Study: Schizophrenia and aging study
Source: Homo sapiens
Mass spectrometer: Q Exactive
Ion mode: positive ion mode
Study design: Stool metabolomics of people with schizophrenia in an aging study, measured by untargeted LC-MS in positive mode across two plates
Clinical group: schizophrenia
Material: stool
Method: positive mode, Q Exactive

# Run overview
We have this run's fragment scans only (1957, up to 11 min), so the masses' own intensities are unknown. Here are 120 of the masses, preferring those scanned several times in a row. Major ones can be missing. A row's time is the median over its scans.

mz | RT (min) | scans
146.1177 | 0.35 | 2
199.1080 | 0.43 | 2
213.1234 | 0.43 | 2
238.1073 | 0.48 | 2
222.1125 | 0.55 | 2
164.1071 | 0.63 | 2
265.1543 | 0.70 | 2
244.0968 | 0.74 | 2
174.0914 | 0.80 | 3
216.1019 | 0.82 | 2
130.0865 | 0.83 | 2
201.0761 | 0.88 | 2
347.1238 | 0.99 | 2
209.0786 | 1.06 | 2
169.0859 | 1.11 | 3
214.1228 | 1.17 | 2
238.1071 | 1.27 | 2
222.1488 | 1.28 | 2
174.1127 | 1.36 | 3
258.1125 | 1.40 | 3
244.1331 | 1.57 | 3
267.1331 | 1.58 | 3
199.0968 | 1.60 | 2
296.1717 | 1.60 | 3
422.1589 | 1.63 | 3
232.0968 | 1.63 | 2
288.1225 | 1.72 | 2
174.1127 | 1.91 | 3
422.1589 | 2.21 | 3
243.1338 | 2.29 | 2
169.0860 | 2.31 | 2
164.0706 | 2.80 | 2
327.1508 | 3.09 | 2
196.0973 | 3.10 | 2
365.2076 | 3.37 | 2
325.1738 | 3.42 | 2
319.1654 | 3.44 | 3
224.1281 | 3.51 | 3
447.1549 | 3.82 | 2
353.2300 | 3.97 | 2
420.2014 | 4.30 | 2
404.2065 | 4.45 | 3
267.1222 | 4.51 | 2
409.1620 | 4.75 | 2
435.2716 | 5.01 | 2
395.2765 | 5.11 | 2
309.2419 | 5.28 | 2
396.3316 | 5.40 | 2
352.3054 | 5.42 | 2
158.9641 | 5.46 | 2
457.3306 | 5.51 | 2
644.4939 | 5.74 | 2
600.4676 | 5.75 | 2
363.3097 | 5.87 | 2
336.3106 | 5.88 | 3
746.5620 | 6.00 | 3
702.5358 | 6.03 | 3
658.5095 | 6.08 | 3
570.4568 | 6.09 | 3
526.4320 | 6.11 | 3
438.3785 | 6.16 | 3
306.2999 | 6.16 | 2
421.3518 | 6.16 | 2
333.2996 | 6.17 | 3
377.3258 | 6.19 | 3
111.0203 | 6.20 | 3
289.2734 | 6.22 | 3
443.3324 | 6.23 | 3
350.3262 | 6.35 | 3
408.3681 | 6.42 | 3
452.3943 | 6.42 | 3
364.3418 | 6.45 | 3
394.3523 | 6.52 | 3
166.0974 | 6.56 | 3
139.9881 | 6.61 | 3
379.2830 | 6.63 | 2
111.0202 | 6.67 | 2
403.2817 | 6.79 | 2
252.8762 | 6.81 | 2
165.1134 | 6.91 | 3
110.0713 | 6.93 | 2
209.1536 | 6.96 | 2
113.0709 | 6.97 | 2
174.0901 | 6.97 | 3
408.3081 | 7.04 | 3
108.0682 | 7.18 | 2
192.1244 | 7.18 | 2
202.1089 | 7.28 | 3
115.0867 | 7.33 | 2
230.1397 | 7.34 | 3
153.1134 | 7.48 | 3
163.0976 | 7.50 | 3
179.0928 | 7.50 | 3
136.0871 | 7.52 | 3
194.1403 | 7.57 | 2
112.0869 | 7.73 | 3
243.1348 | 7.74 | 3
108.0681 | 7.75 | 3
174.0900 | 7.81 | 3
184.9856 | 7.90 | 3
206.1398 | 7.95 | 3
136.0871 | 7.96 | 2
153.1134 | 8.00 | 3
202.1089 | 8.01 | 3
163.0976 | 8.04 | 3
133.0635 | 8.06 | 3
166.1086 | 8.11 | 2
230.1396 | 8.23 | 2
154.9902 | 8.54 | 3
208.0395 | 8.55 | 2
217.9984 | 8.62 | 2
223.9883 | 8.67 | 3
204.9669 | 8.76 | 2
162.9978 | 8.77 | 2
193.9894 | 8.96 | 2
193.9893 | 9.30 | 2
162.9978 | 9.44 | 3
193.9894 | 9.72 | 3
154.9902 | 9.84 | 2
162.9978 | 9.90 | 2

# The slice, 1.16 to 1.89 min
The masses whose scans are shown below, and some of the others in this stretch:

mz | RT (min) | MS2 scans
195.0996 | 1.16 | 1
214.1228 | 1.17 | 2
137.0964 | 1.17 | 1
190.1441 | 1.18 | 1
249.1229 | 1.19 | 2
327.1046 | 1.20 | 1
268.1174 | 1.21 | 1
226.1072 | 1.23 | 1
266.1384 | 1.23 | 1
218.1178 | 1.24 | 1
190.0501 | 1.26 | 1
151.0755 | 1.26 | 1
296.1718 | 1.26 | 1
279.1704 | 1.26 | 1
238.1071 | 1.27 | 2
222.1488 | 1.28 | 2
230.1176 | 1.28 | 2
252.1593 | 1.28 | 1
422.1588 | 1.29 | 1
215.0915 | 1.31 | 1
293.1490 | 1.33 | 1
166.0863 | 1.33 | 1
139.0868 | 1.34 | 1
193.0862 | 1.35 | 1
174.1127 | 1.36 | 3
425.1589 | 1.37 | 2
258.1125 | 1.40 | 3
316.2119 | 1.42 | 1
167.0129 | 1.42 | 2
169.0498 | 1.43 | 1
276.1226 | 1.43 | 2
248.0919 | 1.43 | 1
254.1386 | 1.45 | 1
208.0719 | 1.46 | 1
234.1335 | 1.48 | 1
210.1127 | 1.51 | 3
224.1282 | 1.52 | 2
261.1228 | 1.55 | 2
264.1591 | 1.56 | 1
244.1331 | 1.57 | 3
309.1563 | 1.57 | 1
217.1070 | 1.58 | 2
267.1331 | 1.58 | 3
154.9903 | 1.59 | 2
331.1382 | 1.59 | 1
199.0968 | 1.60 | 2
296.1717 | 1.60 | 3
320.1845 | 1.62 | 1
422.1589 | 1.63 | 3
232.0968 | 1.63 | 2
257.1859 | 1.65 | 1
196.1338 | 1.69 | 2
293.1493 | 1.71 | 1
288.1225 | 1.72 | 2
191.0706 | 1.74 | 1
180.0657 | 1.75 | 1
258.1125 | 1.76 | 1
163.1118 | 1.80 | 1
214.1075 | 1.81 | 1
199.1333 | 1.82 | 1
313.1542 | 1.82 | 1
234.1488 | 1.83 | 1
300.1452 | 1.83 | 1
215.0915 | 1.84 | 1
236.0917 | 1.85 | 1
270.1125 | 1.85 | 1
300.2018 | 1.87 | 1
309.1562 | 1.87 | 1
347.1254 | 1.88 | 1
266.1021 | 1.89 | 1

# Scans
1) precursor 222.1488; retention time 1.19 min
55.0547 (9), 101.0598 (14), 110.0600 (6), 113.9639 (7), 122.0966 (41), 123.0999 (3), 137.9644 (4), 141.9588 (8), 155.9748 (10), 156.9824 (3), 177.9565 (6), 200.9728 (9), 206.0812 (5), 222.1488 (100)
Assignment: Ion formula C13H20NO2+; adduct and structure open. Estimated probability 0.99.
Fragment ions: 222.1488 C13H20NO2+ precursor; 122.0966 C8H12N+; 110.0600 C6H8NO+; 101.0598 C5H9O2+; 55.0547 C4H7+

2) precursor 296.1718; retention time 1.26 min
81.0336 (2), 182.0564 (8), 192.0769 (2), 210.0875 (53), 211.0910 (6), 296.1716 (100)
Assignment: No confident match or formula.

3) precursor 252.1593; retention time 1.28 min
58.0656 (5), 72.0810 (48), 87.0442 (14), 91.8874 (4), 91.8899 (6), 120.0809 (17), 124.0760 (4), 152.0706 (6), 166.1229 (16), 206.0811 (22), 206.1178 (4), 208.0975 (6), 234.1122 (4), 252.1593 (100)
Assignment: C14H22NO3+; most likely C14H21NO3 as [M+H]+. No structure assigned. Estimated probability 0.76.
Fragment ions: 252.1593 C14H22NO3+ precursor; 208.0975 C11H14NO3+ (loss of C3H8); 206.1178 C12H16NO2+ (loss of C2H6O); 166.1229 C10H16NO+ (loss of C4H6O2); 152.0706 C8H10NO2+; 124.0760 C7H10NO+; 120.0809 C8H10N+; 87.0442 C4H7O2+; 72.0810 C4H10N+; 58.0656 C3H8N+

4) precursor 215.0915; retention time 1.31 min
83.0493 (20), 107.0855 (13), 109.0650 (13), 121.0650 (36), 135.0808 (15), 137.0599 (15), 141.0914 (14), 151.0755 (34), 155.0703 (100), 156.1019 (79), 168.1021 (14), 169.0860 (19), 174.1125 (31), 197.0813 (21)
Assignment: C10H15O5+; most likely C10H14O5 as [M+H]+. No structure assigned. Estimated probability 0.86.
Fragment ions: 197.0813 C10H13O4+ (loss of H2O); 169.0860 C9H13O3+ (loss of CH2O2); 155.0703 C8H11O3+ (loss of C2H4O2); 151.0755 C9H11O2+ (loss of CH2O2 + H2O); 141.0914 C8H13O2+ (loss of C2H2O3); 137.0599 C8H9O2+ (loss of C2H6O3); 135.0808 C9H11O+ (loss of CH4O4); 121.0650 C8H9O+ (loss of C2H6O4); 109.0650 C7H9O+; 107.0855 C8H11+; 83.0493 C5H7O+

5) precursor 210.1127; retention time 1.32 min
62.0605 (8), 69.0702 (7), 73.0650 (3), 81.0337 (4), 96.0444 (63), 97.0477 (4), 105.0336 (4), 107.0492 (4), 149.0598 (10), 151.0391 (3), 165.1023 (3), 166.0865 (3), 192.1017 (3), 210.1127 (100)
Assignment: Ion formula C11H16NO3+; adduct and structure open. Estimated probability 0.98.
Fragment ions: 210.1127 C11H16NO3+ precursor; 192.1017 C11H14NO2+ (loss of H2O); 166.0865 C9H12NO2+ (loss of C2H4O); 151.0391 C8H7O3+ (loss of C3H9N); 149.0598 C9H9O2+ (loss of C2H7NO); 107.0492 C7H7O+; 105.0336 C7H5O+; 96.0444 C5H6NO+; 81.0337 C5H5O+; 73.0650 C4H9O+; 69.0702 C5H9+; 62.0605 C2H8NO+

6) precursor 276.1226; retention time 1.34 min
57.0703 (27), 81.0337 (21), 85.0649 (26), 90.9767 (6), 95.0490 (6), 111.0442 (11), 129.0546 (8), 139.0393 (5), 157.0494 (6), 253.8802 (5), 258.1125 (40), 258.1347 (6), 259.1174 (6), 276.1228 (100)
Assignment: Ion formula C15H18NO4+; adduct and structure open. Estimated probability 0.99.
Fragment ions: 276.1228 C15H18NO4+ precursor; 258.1125 C15H16NO3+ (loss of H2O); 157.0494 C7H9O4+; 139.0393 C7H7O3+; 129.0546 C6H9O3+; 111.0442 C6H7O2+; 95.0490 C6H7O+; 85.0649 C5H9O+; 81.0337 C5H5O+; 57.0703 C4H9+

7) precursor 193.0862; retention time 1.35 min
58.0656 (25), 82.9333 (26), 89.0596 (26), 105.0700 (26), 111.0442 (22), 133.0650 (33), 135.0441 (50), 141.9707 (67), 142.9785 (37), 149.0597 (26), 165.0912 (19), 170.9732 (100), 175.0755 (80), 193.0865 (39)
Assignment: Ion formula probably C11H13O3+. Estimated probability 0.83.
Fragment ions: 193.0865 C11H13O3+ precursor; 175.0755 C11H11O2+ (loss of H2O); 165.0912 C10H13O2+ (loss of CO); 149.0597 C9H9O2+ (loss of C2H4O); 135.0441 C8H7O2+ (loss of C3H6O); 133.0650 C9H9O+ (loss of C2H4O2); 111.0442 C6H7O2+ (loss of C5H6O); 105.0700 C8H9+ (loss of C3H4O3)

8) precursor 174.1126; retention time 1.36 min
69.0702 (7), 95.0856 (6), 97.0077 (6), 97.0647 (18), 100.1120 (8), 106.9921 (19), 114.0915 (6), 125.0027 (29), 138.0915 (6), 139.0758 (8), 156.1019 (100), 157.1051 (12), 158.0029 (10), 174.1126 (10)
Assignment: Ion formula C8H16NO3+; adduct and structure open. Estimated probability 1.00.
Fragment ions: 174.1126 C8H16NO3+ precursor; 156.1019 C8H14NO2+ (loss of H2O); 139.0758 C8H11O2+ (loss of H2O + NH3); 138.0915 C8H12NO+ (loss of 2 H2O); 114.0915 C6H12NO+ (loss of C2H4O2); 100.1120 C6H14N+ (loss of C2H2O3); 97.0647 C6H9O+ (loss of C2H7NO2); 95.0856 C7H11+ (loss of CH5NO3); 69.0702 C5H9+

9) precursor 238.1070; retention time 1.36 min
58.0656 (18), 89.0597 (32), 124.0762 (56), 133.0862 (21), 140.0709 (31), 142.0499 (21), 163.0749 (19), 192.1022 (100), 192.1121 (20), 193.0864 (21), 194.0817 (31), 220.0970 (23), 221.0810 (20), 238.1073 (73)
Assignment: C12H16NO4+; most likely C12H15NO4 as [M+H]+. No structure assigned. Estimated probability 0.87.
Candidates for C12H15NO4 [M+H]+, with the chance of each: Salsoline-1-carboxylate, COc1cc2c(cc1O)CCNC2(C)C(=O)O: 0.10; CC1(C)NC(C(=O)O)Cc2cc(O)c(O)cc21: 0.05; 2-amino-3-(2,2-dimethyl-1,3-benzodioxol-5-yl)propanoic acid, CC1(C)Oc2ccc(CC(N)C(=O)O)cc2O1: 0.03; something else: 0.82
Fragment ions: 238.1073 C12H16NO4+ precursor; 221.0810 C12H13O4+ (loss of NH3); 220.0970 C12H14NO3+ (loss of H2O); 194.0817 C10H12NO3+ (loss of C2H4O); 193.0864 C11H13O3+ (loss of CH3NO); 192.1022 C11H14NO2+ (loss of CH2O2); 163.0749 C10H11O2+ (loss of C2H5NO2); 142.0499 C6H8NO3+ (loss of C6H8O); 140.0709 C7H10NO2+ (loss of C5H6O2); 133.0862 C6H13O3+; 124.0762 C7H10NO+; 89.0597 C4H9O2+; 58.0656 C3H8N+

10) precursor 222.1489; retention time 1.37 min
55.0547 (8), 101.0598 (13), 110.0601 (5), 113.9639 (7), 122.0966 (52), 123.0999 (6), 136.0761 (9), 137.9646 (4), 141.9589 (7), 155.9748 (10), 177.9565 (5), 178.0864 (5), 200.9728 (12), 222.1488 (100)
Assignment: Ion formula C13H20NO2+; adduct and structure open. Estimated probability 0.98.
Fragment ions: 222.1488 C13H20NO2+ precursor; 178.0864 C10H12NO2+ (loss of C3H8); 136.0761 C8H10NO+ (loss of C5H10O); 122.0966 C8H12N+; 110.0601 C6H8NO+; 101.0598 C5H9O2+; 55.0547 C4H7+

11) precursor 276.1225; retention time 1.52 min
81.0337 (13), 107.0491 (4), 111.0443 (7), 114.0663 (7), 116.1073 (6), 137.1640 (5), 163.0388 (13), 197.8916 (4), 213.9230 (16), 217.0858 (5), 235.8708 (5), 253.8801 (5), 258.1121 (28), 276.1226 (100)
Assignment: C15H18NO4+; most likely C15H17NO4 as [M+H]+. No structure assigned. Estimated probability 0.75.
Fragment ions: 276.1226 C15H18NO4+ precursor; 258.1121 C15H16NO3+ (loss of H2O); 217.0858 C13H13O3+ (loss of C2H5NO); 163.0388 C9H7O3+; 111.0443 C6H7O2+; 107.0491 C7H7O+; 81.0337 C5H5O+

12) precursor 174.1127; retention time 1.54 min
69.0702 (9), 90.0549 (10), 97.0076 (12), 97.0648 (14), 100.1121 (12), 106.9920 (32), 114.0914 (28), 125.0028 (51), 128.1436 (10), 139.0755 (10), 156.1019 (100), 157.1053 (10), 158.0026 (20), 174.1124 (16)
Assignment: Ion formula C8H16NO3+; adduct and structure open. Estimated probability 0.95.
Fragment ions: 174.1124 C8H16NO3+ precursor; 156.1019 C8H14NO2+ (loss of H2O); 139.0755 C8H11O2+ (loss of H2O + NH3); 114.0914 C6H12NO+ (loss of C2H4O2); 100.1121 C6H14N+ (loss of C2H2O3); 97.0648 C6H9O+ (loss of C2H7NO2); 90.0549 C3H8NO2+ (loss of C5H8O); 69.0702 C5H9+

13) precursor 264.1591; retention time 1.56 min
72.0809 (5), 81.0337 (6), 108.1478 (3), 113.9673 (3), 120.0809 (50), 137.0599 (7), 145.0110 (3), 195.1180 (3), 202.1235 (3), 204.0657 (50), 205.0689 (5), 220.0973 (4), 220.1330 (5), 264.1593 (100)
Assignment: C15H22NO3+; most likely C15H21NO3 as [M+H]+. No structure assigned. Estimated probability 0.83.
Fragment ions: 264.1593 C15H22NO3+ precursor; 220.1330 C13H18NO2+ (loss of C2H4O); 220.0973 C12H14NO3+ (loss of C3H8); 202.1235 C13H16NO+ (loss of C2H6O2); 137.0599 C8H9O2+; 120.0809 C8H10N+; 81.0337 C5H5O+; 72.0809 C4H10N+

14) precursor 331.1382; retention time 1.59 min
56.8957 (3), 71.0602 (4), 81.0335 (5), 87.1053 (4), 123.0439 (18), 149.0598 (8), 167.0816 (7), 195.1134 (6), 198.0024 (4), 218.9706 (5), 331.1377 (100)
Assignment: Ion formula probably C15H23O8+.

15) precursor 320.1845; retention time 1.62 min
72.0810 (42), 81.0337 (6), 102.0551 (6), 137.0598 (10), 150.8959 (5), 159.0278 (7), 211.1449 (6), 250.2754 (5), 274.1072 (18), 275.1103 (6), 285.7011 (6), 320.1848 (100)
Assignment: Fragments with one fitting formula: 102.0551 C4H8NO2+, 81.0337 C5H5O+, 72.0810 C4H10N+.

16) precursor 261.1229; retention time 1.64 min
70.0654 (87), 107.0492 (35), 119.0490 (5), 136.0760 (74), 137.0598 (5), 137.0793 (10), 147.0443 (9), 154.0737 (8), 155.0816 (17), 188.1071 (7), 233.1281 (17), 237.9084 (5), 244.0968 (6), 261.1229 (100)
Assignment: [M+H]+ of cyclo(tyrosyl-prolyl) (C14H16N2O3); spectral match. O=C1C(Cc2ccc(O)cc2)N=C(O)C2CCCN12.
Fragment ions: 261.1229 C14H17N2O3+ precursor; 233.1281 C13H17N2O2+ (loss of CO); 188.1071 C12H14NO+ (loss of C2H3NO2); 155.0816 C7H11N2O2+; 147.0443 C9H7O2+; 136.0760 C8H10NO+ tyrosine immonium; 119.0490 C8H7O+; 107.0492 C7H7O+ hydroxybenzyl; 70.0654 C4H8N+ pyrrolinium (proline/pyrrolidine immonium)

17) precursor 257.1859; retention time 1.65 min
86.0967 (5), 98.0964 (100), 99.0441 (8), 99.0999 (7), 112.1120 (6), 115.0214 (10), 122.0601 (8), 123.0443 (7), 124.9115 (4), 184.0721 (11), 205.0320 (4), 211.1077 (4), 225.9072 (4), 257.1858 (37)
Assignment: C13H25N2O3+; most likely C13H24N2O3 as [M+H]+. No structure assigned. Estimated probability 0.92. Likely class: Carboxylic acids and derivatives.
Fragment ions: 257.1858 C13H25N2O3+ precursor; 123.0443 C7H7O2+; 122.0601 C7H8NO+; 112.1120 C7H14N+; 99.0441 C5H7O2+; 98.0964 C6H12N+; 86.0967 C5H12N+

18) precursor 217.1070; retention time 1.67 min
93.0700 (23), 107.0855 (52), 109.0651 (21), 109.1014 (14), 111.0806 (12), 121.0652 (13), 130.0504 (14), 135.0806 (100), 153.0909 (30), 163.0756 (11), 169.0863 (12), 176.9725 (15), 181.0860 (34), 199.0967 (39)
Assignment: Ion formula C10H17O5+; adduct and structure open. Estimated probability 1.00.
Fragment ions: 199.0967 C10H15O4+ (loss of H2O); 181.0860 C10H13O3+ (loss of 2 H2O); 169.0863 C9H13O3+ (loss of CH4O2); 163.0756 C10H11O2+ (loss of 3 H2O); 153.0909 C9H13O2+ (loss of CH2O2 + H2O); 135.0806 C9H11O+; 121.0652 C8H9O+; 111.0806 C7H11O+; 109.1014 C8H13+; 109.0651 C7H9O+; 107.0855 C8H11+; 93.0700 C7H9+

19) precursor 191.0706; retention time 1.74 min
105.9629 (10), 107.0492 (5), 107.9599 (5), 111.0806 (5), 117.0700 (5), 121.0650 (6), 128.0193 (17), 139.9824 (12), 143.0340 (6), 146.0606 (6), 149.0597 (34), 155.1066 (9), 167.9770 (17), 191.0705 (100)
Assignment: Ion formula probably C11H11O3+. Another ion of the same compound would help confirm this.

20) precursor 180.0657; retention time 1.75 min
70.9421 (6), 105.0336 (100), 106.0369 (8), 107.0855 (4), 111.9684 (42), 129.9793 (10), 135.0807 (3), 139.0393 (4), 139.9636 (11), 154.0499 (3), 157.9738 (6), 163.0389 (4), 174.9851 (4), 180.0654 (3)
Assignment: Ion formula C9H10NO3+; adduct and structure open. Estimated probability 1.00. Likely class: Benzene and substituted derivatives.
Fragment ions: 180.0654 C9H10NO3+ precursor; 105.0336 C7H5O+ (loss of C2H5NO2)

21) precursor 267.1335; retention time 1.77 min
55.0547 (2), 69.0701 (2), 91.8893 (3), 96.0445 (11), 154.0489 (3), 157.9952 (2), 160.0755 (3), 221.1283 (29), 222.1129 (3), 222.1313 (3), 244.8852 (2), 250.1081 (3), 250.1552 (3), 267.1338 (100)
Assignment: C13H19N2O4+; most likely C13H18N2O4 as [M+H]+. No structure assigned. Estimated probability 0.84. Likely class: Carboxylic acids and derivatives.
Candidates for C13H18N2O4 [M+H]+, with the chance of each: 4-methyl-2-[(2-pyridin-3-yloxyacetyl)amino]pentanoic acid, CC(C)CC(NC(=O)COc1cccnc1)C(=O)O: 0.18; 3-methyl-2-[(2-pyridin-3-yloxyacetyl)amino]pentanoic acid, CCC(C)C(NC(=O)COc1cccnc1)C(=O)O: 0.03; something else: 0.79
Fragment ions: 267.1338 C13H19N2O4+ precursor; 250.1081 C13H16NO4+ (loss of NH3); 222.1129 C12H16NO3+ (loss of CH3NO); 221.1283 C12H17N2O2+ (loss of CH2O2); 160.0755 C10H10NO+; 96.0445 C5H6NO+; 69.0701 C5H9+; 55.0547 C4H7+

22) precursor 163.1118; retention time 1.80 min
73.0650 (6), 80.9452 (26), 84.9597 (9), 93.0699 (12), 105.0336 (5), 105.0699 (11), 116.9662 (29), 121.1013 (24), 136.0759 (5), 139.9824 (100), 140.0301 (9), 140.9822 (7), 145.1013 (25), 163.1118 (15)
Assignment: Ion formula probably C11H15O+. Much of the strong signal is not assigned to this ion.

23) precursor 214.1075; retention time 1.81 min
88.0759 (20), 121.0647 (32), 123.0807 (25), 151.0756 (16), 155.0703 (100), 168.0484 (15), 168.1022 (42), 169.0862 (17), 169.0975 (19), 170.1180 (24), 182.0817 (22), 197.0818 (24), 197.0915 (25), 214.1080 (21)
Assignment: Ion formula C10H16NO4+; adduct and structure open. Estimated probability 1.00.
Fragment ions: 214.1080 C10H16NO4+ precursor; 197.0818 C10H13O4+ (loss of NH3); 182.0817 C9H12NO3+ (loss of CH4O); 170.1180 C9H16NO2+ (loss of CO2); 169.0862 C9H13O3+ (loss of CH3NO); 168.1022 C9H14NO2+ (loss of CH2O2); 155.0703 C8H11O3+ (loss of C2H5NO); 151.0756 C9H11O2+ (loss of CH5NO2); 123.0807 C8H11O+ (loss of C2H5NO3); 121.0647 C8H9O+ (loss of C2H7NO3); 88.0759 C4H10NO+

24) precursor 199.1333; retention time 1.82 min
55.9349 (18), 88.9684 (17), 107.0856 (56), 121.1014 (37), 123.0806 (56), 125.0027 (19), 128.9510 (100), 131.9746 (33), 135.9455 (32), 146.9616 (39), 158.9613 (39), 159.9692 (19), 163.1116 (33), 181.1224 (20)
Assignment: Ion formula probably C11H19O3+. This spectrum alone may not be enough to confirm it. Much of the strong signal is not assigned to this ion.

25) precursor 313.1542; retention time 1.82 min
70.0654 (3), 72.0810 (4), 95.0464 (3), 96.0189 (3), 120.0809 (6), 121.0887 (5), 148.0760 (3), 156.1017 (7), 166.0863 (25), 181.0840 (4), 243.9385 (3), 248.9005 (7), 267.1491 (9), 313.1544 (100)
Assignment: C18H21N2O3+; most likely C18H20N2O3 as [M+H]+. No structure assigned. Estimated probability 0.92. Likely class: Carboxylic acids and derivatives.
Fragment ions: 313.1544 C18H21N2O3+ precursor; 267.1491 C17H19N2O+ (loss of CH2O2); 166.0863 C9H12NO2+; 156.1017 C8H14NO2+; 148.0760 C9H10NO+; 121.0887 C8H11N+•; 120.0809 C8H10N+; 72.0810 C4H10N+; 70.0654 C4H8N+

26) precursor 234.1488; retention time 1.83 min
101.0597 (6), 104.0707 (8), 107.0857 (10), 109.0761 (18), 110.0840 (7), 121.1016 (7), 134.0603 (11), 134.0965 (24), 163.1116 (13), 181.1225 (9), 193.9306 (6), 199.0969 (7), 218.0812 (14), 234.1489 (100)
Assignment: Ion formula probably C14H20NO2+. Estimated probability 0.89.
Fragment ions: 234.1489 C14H20NO2+ precursor; 181.1225 C11H17O2+ (loss of C3H3N); 163.1116 C11H15O+ (loss of C3H5NO); 134.0965 C9H12N+; 134.0603 C8H8NO+; 121.1016 C9H13+; 107.0857 C8H11+; 104.0707 C4H10NO2+; 101.0597 C5H9O2+

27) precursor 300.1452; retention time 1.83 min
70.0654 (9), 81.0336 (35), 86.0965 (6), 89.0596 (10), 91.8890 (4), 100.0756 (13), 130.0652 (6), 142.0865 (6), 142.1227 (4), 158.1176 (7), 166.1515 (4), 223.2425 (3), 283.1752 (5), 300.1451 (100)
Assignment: Fragments with one fitting formula: 158.1176 C8H16NO2+, 142.1227 C8H16NO+, 142.0865 C7H12NO2+, 100.0756 C5H10NO+, 89.0596 C4H9O2+, 86.0965 C5H12N+, 81.0336 C5H5O+, 70.0654 C4H8N+. Commonly read as 89.0596 (polyethylene glycol unit), 86.0965 (leucine or isoleucine immonium), 70.0654 (proline immonium), though other structures fit. Ranked ion formulas (unconfirmed): C14H22NO6+ 0.09.

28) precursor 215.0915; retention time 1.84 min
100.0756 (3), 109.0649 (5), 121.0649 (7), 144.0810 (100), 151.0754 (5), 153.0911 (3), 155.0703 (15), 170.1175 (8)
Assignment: Ion formula C10H15O5+; adduct and structure open. This scan alone may not settle the call. Much of the strong signal is not assigned to this ion.

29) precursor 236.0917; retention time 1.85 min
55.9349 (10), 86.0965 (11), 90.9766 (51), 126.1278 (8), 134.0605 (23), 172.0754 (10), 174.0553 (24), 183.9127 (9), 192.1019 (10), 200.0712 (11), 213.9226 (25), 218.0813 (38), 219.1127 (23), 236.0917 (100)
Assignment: Ion formula probably C12H14NO4+. Estimated probability 0.83.
Fragment ions: 236.0917 C12H14NO4+ precursor; 218.0813 C12H12NO3+ (loss of H2O); 200.0712 C12H10NO2+ (loss of 2 H2O); 192.1019 C11H14NO2+ (loss of CO2); 174.0553 C10H8NO2+ (loss of C2H6O2); 172.0754 C11H10NO+ (loss of CH2O2 + H2O); 134.0605 C8H8NO+

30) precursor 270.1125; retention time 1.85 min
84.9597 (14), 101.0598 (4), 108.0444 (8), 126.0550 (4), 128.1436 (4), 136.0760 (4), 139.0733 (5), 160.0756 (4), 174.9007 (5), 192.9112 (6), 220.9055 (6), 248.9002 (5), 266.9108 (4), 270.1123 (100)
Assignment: Ion formula probably C16H16NO3+. Another ion of the same compound would help confirm this.

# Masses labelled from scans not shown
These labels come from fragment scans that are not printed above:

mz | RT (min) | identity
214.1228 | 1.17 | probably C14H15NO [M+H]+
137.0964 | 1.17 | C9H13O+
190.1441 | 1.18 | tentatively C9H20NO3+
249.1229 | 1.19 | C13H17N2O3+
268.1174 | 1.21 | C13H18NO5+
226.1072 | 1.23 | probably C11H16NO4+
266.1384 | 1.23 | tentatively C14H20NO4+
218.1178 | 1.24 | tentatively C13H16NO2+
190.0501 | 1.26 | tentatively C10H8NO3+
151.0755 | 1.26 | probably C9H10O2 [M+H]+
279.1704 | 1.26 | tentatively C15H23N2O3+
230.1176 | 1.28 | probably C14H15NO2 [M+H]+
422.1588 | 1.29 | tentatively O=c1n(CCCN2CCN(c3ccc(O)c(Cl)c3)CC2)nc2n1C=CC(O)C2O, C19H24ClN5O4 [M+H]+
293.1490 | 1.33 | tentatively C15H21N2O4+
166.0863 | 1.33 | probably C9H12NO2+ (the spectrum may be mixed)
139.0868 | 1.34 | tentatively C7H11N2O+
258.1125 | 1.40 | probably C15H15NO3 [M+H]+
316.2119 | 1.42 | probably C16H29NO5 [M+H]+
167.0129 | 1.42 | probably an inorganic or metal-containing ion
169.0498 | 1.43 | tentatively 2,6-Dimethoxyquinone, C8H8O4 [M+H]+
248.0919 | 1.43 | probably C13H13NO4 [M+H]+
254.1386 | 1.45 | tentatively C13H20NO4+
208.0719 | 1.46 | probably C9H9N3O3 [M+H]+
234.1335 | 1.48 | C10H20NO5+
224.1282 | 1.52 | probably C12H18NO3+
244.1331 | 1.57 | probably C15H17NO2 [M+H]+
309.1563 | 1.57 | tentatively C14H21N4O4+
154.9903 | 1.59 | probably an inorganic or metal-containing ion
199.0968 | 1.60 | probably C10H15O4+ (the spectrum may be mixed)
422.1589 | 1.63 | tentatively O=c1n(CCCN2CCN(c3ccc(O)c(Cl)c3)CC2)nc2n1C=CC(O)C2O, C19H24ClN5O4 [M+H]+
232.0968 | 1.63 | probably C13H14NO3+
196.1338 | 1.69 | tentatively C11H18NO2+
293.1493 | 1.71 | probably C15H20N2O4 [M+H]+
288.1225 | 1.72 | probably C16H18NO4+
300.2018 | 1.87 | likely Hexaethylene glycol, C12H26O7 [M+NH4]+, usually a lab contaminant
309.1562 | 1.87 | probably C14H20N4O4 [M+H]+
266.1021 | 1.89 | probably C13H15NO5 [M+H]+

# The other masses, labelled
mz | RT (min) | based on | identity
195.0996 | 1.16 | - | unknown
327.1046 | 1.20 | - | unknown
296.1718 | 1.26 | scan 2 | unknown
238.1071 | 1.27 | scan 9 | probably C12H15NO4 [M+H]+
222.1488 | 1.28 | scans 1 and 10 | C13H20NO2+
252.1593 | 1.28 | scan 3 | probably C14H21NO3 [M+H]+
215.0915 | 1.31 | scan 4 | probably C10H14O5 [M+H]+
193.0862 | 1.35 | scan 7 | tentatively C11H13O3+
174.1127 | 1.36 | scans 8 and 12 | C8H16NO3+
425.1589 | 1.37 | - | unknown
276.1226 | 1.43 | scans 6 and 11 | probably C15H17NO4 [M+H]+
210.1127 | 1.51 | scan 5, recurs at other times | C11H16NO3+ (perhaps background, or a peak's tail)
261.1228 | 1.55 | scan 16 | putatively cyclo(tyrosyl-prolyl), C14H16N2O3 [M+H]+
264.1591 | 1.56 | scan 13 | probably C15H21NO3 [M+H]+
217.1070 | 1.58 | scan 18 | C10H17O5+
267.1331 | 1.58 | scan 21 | probably C13H18N2O4 [M+H]+
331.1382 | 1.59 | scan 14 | tentatively C15H23O8+
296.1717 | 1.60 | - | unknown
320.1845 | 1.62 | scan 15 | unknown
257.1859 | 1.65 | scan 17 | probably C13H24N2O3 [M+H]+
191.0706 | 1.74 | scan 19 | tentatively C11H11O3+
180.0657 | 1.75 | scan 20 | C9H10NO3+
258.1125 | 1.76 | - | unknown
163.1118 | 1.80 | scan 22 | tentatively C11H15O+ (the spectrum may be mixed)
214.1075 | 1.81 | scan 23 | C10H16NO4+
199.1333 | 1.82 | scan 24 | tentatively C11H19O3+ (the spectrum may be mixed)
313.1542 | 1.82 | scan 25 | probably C18H20N2O3 [M+H]+
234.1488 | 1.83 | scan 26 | tentatively C14H20NO2+
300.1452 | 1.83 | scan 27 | unknown
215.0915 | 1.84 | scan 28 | probably C10H15O5+ (the spectrum may be mixed)
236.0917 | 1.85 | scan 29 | tentatively C12H14NO4+
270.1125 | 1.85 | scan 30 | tentatively C16H16NO3+
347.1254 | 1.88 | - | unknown